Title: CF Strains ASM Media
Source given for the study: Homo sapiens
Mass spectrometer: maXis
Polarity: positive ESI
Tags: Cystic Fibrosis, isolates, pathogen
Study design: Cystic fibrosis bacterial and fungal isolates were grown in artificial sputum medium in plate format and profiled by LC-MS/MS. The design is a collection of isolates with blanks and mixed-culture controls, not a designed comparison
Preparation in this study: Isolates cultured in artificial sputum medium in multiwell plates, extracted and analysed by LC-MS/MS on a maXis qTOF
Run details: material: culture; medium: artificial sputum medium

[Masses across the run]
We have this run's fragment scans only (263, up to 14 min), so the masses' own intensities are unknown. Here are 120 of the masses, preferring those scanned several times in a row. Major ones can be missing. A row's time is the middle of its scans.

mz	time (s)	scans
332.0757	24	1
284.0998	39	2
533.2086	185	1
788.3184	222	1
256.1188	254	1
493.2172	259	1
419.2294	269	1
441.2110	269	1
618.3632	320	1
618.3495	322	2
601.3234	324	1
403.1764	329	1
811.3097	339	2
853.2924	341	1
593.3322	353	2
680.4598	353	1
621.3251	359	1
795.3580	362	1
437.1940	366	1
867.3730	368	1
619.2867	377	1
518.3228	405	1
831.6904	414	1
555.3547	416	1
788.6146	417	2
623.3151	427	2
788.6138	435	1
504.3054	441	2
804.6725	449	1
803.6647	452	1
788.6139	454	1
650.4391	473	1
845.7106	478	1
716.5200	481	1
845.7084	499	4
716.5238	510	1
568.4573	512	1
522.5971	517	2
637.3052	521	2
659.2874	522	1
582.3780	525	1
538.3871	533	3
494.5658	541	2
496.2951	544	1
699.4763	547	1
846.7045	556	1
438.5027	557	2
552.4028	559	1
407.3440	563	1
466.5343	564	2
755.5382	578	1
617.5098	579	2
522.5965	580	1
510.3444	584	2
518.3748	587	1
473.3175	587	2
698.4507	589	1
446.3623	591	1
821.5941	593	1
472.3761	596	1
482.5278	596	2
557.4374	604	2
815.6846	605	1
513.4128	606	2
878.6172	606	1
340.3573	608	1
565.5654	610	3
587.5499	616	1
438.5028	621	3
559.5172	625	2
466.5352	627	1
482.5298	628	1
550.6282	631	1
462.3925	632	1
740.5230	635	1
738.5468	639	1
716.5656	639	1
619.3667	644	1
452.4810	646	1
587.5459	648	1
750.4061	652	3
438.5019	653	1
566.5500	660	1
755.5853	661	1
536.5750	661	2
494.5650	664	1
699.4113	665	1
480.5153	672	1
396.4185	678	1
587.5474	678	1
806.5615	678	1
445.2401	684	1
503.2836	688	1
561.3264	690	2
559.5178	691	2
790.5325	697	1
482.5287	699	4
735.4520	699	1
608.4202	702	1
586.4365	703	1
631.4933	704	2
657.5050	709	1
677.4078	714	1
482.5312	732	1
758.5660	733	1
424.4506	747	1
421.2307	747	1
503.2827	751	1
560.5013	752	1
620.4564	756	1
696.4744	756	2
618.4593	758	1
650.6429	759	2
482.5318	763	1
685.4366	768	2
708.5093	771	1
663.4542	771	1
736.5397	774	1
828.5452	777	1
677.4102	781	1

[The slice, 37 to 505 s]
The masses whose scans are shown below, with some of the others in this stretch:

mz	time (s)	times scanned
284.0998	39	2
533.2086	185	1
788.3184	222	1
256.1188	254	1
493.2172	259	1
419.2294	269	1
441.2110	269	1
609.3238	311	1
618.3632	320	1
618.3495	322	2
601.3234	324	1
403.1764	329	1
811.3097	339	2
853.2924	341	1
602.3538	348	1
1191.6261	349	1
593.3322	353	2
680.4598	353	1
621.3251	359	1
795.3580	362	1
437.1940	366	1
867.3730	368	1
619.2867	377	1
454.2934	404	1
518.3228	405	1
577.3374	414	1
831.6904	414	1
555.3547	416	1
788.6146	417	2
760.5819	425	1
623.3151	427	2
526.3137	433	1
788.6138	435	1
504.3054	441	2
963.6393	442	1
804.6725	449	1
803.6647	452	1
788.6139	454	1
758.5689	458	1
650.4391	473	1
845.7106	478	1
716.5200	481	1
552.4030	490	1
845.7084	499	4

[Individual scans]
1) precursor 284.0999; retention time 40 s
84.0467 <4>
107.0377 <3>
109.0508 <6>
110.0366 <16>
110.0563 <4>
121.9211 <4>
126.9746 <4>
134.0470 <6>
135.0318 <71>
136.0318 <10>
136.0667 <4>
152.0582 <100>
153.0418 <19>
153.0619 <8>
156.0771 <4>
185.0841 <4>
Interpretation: C10H14N5O5+; most likely C10H13N5O5 as [M+H]+. No structure assigned. Likely class: Purine nucleosides.
Annotated peaks: 134.0470 C5H4N5+ (loss of C5H10O5)
Structure candidates for C10H13N5O5 [M+H]+, most likely first: Guanosine, Nc1nc2c(ncn2C2OC(CO)C(O)C2O)c(=O)[nH]1, p=0.41; other, p=0.59

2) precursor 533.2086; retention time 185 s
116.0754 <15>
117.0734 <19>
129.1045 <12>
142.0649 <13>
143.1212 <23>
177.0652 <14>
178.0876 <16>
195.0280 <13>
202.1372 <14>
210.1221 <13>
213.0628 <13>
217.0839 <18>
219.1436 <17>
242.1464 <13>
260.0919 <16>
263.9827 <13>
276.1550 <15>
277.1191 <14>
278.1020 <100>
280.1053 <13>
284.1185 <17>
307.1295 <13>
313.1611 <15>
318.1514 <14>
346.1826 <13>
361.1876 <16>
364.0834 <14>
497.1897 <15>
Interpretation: Losses from the precursor: 2 H2O to 497.1897. Fragments with one fitting formula: 142.0649 C10H8N+. No confident formula. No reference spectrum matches.

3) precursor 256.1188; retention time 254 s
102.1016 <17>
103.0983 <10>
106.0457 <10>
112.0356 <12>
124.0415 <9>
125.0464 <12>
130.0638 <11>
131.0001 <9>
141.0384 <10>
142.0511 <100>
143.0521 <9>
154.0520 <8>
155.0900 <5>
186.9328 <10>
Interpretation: C12H18NO5+; most likely C12H17NO5 as [M+H]+. No structure assigned.
Annotated peaks: 130.0638 C9H8N+; 142.0511 C6H8NO3+ (loss of C6H10O2)
Structure candidates for C12H17NO5 [M+H]+, most likely first: Cc1cc2c(c(=O)[nH]1)OC(C(O)CC(C)CO)O2 (in silico), p=0.11; Cc1cc2c(c(=O)[nH]1)OC(C(O)CC(C)(C)O)O2 (in silico), p=0.04; other, p=0.85

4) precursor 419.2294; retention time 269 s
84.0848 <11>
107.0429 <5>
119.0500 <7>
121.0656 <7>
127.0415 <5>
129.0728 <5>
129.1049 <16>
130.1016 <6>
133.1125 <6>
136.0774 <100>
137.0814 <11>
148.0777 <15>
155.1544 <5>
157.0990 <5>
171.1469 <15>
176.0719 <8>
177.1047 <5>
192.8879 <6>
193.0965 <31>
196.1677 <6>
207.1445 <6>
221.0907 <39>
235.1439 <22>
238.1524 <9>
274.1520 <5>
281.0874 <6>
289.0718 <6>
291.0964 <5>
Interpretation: C21H31N4O5+; most likely C21H30N4O5 as [M+H]+. No structure assigned. Some main peaks are unassigned, so the spectrum may be mixed.

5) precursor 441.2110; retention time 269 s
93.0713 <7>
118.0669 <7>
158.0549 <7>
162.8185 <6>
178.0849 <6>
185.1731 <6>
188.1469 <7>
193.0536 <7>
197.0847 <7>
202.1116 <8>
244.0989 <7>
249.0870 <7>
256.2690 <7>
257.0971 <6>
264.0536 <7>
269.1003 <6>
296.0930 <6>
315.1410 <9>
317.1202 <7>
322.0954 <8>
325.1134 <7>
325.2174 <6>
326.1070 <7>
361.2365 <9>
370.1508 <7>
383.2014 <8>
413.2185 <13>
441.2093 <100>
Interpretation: Appears at about the same time as scan 4, and together they fit one molecule, C21H30N4O5, as [M+H]+ there and [M+Na]+ here. That would make the ion C21H30N4NaO5+.
Annotated peaks: 93.0713 C7H9+; 244.0989 C14H14NO3+ (loss of C7H16N3NaO2); 257.0971 C19H13O+; 269.1003 C12H14N4NaO2+ (loss of C9H16O3); 315.1410 C14H20N4NaO3+ (loss of C7H10O2); 317.1202 C13H18N4NaO4+ (loss of C8H12O); 325.1134 C16H18N2NaO4+ (loss of C5H12N2O); 413.2185 C20H30N4NaO4+ (loss of CO); 441.2093 precursor

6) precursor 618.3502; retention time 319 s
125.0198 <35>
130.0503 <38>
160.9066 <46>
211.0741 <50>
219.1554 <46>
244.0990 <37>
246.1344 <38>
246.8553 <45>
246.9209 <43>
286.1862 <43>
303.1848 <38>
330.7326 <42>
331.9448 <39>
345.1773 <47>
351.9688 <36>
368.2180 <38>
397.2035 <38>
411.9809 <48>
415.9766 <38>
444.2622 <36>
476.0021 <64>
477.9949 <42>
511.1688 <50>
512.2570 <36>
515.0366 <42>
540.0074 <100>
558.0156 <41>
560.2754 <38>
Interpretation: Best ion formula, uncertain: C26H48N7O10+. The call may need more than this one scan.

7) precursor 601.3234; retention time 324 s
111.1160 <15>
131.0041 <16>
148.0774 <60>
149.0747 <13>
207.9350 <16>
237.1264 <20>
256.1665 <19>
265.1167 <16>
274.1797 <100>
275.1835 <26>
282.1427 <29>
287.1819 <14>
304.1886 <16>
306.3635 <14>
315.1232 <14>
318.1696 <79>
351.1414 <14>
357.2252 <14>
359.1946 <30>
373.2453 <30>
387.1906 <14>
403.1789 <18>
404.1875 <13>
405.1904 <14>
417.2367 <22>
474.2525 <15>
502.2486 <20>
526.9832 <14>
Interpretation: Fragments with one fitting formula: 111.1160 C8H15+. Ranked ion formulas (unconfirmed): C29H50N2O9P+ 0.10. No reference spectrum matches.

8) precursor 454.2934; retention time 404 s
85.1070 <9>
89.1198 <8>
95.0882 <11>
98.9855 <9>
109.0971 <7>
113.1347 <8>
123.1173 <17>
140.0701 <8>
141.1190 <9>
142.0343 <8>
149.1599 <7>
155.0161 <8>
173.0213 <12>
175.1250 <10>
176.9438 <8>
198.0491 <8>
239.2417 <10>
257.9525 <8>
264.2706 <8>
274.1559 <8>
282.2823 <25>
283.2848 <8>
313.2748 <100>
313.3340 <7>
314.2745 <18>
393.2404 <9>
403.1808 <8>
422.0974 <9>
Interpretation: lysophosphatidylethanolamine; LPE 16:0; C21H44NO7P; [M+H]+. The spectrum gives chain length, not branching or attachment site.
Annotated peaks: 98.9855 H4O4P+; 123.1173 C9H15+; 140.0701 C7H10NO2+; 173.0213 C3H10O6P+; 264.2706 C18H34N+; 313.2748 C19H37O3+ (loss of C2H8NO4P); 393.2404 C19H38O6P+ (loss of C2H7NO)

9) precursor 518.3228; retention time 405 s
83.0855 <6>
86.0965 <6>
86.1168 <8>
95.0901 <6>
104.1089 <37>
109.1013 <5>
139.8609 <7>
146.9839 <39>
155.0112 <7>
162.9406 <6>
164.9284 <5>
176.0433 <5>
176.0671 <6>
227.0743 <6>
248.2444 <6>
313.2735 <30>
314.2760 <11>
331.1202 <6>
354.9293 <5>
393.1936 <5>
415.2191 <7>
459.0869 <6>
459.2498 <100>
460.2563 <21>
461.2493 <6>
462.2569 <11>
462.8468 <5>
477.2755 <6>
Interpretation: Lipid LPC 16:0 (C24H50NO7P, [M+Na]+); chains and positions are not fixed.
Annotated peaks: 83.0855 C6H11+; 86.0965 C5H12N+; 109.1013 C8H13+; 146.9839 C4H4O4P+; 162.9406 CHNaO6P+; 176.0433 C4H12NNaO3P+; 313.2735 C19H37O3+; 415.2191 C19H37NaO6P+ (loss of C5H13NO); 459.2498 C21H41NaO7P+ (loss of C3H9N); 462.2569 C20H42NNaO7P+ (loss of C4H8)

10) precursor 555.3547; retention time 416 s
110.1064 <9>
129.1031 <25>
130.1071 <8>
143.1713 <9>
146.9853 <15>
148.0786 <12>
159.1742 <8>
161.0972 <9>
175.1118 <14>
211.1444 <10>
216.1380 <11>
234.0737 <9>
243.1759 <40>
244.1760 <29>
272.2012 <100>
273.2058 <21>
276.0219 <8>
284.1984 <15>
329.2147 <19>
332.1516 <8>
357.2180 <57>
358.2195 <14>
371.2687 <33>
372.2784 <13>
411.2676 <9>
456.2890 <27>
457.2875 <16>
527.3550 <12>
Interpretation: Fragments with one fitting formula: 159.1742 C10H23O+, 129.1031 C6H13N2O+. No confident formula. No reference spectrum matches.

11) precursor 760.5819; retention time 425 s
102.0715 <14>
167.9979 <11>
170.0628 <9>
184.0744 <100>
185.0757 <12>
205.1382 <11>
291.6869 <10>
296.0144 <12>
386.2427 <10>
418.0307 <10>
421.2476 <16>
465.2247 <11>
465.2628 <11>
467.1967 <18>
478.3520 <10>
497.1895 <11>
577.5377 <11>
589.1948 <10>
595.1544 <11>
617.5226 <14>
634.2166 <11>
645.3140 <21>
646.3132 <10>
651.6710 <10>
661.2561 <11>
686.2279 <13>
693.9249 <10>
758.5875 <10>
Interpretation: Fragments are those of a phosphatidylcholine. Mass fits PC 34:1, C42H82NO8P, as [M+H]+. Sum composition; the individual chains are not resolved.
Annotated peaks: 465.2628 C22H42O8P+; 577.5377 C41H69O+

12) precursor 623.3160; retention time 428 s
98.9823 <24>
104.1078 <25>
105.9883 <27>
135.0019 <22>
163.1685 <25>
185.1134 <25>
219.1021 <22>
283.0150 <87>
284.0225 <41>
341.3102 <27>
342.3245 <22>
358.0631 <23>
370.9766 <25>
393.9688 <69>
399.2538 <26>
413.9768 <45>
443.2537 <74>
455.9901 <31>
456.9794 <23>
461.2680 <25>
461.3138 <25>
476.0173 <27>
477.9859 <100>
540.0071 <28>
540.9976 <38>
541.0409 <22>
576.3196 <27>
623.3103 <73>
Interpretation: The ion is C27H53NaO12P+. This scan alone may not settle the call.

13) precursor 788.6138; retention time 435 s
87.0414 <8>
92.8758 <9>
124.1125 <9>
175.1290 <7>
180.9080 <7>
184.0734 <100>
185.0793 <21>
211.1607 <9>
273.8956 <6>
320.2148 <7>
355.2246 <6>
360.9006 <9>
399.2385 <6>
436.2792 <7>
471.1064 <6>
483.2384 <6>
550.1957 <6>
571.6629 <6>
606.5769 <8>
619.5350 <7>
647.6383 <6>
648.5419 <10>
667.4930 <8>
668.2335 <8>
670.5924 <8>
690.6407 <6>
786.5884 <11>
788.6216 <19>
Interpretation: phosphatidylcholine; PC 36:1; C44H86NO8P; [M+H]+. Only the total of carbons and double bonds is known.
Annotated peaks: 124.1125 C8H14N+; 184.0734 C5H15NO4P+; 436.2792 C21H43NO6P+; 619.5350 C39H71O5+; 647.6383 C43H83O3+ (loss of CH4NO5P); 670.5924 C40H81NO4P+ (loss of C4H6O4); 690.6407 C44H84NO4+ (loss of H3PO4); 788.6216 precursor

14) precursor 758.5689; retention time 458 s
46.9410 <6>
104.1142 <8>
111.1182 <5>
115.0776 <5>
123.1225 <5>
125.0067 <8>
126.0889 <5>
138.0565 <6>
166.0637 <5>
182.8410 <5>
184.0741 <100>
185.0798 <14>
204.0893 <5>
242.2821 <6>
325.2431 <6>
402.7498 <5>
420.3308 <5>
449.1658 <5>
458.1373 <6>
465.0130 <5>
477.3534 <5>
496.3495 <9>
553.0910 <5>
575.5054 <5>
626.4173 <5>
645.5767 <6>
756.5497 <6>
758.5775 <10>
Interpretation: PC 34:2, C42H80NO8P, [M+H]+; phosphatidylcholine by its class-specific fragments.
Annotated peaks: 111.1182 C8H15+; 166.0637 C5H13NO3P+; 184.0741 C5H15NO4P+; 575.5054 C37H67O4+ (loss of C5H14NO4P); 758.5775 precursor

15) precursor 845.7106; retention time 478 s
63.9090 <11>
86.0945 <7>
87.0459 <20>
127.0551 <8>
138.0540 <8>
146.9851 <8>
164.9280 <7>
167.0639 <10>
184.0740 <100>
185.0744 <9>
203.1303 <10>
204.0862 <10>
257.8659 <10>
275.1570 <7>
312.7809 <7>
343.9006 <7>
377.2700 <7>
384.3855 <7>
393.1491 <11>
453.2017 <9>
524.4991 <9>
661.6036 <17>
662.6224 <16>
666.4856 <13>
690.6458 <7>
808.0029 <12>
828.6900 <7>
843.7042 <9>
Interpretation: Likely the lipid PC O-40:2 (C48H94NO7P, [M+NH4]+).
Annotated peaks: 127.0551 C10H7+; 138.0540 C7H8NO2+; 146.9851 C4H4O4P+; 184.0740 C5H15NO4P+; 384.3855 C24H50NO2+; 828.6900 C48H95NO7P+ (loss of NH3)

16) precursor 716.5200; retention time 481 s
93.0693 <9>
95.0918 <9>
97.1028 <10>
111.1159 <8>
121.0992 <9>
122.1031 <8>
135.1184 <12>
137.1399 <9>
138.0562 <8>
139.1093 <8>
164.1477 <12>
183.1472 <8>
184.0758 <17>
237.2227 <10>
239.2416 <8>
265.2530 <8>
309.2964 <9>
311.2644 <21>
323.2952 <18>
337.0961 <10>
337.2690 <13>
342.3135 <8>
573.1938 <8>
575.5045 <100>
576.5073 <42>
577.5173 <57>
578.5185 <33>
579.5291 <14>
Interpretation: The ion is C39H75NO8P+. Likely class: Glycerophospholipids.
Annotated peaks: 93.0693 C7H9+; 111.1159 C8H15+; 138.0562 C7H8NO2+; 184.0758 C12H10NO+; 237.2227 C16H29O+; 265.2530 C18H33O+; 323.2952 C21H39O2+; 575.5045 C37H67O4+ (loss of C2H8NO4P); 577.5173 C37H69O4+ (loss of C2H6NO4P)

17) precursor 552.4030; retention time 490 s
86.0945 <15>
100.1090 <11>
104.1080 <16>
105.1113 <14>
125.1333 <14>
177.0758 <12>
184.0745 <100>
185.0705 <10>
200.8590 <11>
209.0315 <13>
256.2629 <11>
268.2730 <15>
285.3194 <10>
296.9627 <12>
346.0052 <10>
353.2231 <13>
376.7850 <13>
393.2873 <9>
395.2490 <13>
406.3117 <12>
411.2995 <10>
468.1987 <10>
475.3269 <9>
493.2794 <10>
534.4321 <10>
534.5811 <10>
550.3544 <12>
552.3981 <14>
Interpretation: Level 3: LPC 20:0 | C28H58NO7P | [M+H]+. Branching and the place of the chain on the backbone are not determined.
Annotated peaks: 104.1080 C5H14NO+; 125.1333 C9H17+; 256.2629 C16H34NO+; 552.3981 precursor

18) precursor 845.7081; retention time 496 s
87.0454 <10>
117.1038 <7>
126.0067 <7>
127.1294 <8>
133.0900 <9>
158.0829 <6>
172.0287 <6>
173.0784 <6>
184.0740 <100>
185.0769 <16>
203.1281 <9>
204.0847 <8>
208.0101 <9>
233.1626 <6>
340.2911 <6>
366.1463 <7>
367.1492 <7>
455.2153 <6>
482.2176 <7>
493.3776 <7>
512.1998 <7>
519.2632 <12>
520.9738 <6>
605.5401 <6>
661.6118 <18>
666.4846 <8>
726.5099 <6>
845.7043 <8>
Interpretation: Tentatively the lipid PC O-40:2 (C48H94NO7P, [M+NH4]+).
Annotated peaks: 87.0454 C4H7O2+; 184.0740 C5H15NO4P+; 203.1281 C10H19O4+; 493.3776 C25H54N2O5P+; 845.7043 precursor

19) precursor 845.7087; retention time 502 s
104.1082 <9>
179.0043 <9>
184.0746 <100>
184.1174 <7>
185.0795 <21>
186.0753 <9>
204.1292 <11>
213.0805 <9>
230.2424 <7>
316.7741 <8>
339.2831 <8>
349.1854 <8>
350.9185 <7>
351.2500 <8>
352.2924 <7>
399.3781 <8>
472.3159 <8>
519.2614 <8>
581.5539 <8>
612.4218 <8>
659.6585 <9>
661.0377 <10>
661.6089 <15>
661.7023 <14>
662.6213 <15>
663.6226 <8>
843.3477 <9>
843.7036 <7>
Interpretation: C48H98N2O7P+; most likely C48H94NO7P as [M+NH4]+. No structure assigned.
Annotated peaks: 104.1082 C5H14NO+; 186.0753 C8H12NO4+; 661.7023 C44H89N2O+ (loss of C4H9O6P)

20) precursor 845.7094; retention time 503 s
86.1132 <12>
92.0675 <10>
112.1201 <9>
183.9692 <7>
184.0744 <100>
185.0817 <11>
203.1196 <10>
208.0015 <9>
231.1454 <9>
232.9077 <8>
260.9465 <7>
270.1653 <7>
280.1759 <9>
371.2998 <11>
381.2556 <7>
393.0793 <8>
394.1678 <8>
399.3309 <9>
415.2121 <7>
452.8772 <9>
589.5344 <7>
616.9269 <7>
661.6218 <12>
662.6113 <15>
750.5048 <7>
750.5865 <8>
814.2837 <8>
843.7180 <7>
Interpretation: Tentatively the lipid PC O-40:2 (C48H94NO7P, [M+NH4]+).
Annotated peaks: 185.0817 C9H13O4+; 589.5344 C35H74O4P+; 662.6113 C42H80NO4+

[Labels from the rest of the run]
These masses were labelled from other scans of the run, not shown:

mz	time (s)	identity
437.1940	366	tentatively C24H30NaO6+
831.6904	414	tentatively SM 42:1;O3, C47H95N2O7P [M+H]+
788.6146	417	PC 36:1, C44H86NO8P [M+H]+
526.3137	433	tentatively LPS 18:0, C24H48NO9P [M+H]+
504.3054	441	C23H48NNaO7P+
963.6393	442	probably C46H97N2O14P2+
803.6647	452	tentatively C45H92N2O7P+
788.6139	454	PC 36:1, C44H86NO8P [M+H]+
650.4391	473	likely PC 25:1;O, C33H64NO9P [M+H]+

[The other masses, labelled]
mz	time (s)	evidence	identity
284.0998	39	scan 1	probably C10H13N5O5 [M+H]+
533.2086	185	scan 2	unassigned
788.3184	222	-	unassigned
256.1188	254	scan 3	probably C12H17NO5 [M+H]+
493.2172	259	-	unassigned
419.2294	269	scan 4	probably C21H30N4O5 [M+H]+ (the spectrum may be mixed)
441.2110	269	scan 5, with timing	probably [M+Na]+ of the molecule that gives 419.2294 (C21H30N4O5)
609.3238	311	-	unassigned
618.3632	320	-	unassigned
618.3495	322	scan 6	tentatively C26H48N7O10+
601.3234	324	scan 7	unassigned
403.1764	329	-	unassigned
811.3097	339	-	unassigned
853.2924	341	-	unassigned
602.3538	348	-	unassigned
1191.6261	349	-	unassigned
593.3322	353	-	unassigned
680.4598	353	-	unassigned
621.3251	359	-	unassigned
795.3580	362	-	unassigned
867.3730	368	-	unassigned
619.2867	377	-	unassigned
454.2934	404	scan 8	LPE 16:0, C21H44NO7P [M+H]+
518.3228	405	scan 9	LPC 16:0, C24H50NO7P [M+Na]+
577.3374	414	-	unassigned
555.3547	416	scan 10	unassigned
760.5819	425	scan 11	PC 34:1, C42H82NO8P [M+H]+
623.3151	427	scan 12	probably C27H53NaO12P+
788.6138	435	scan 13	PC 36:1, C44H86NO8P [M+H]+
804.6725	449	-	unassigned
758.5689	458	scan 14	PC 34:2, C42H80NO8P [M+H]+
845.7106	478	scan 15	likely PC O-40:2, C48H94NO7P [M+NH4]+
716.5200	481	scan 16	C39H75NO8P+
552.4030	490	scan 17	LPC 20:0, C28H58NO7P [M+H]+
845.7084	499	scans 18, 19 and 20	tentatively PC O-40:2, C48H94NO7P [M+NH4]+

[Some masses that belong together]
- At 269 s, 2 masses probably come from one molecule, C21H30N4O5: 419.2294 [M+H]+ and 441.2110 [M+Na]+.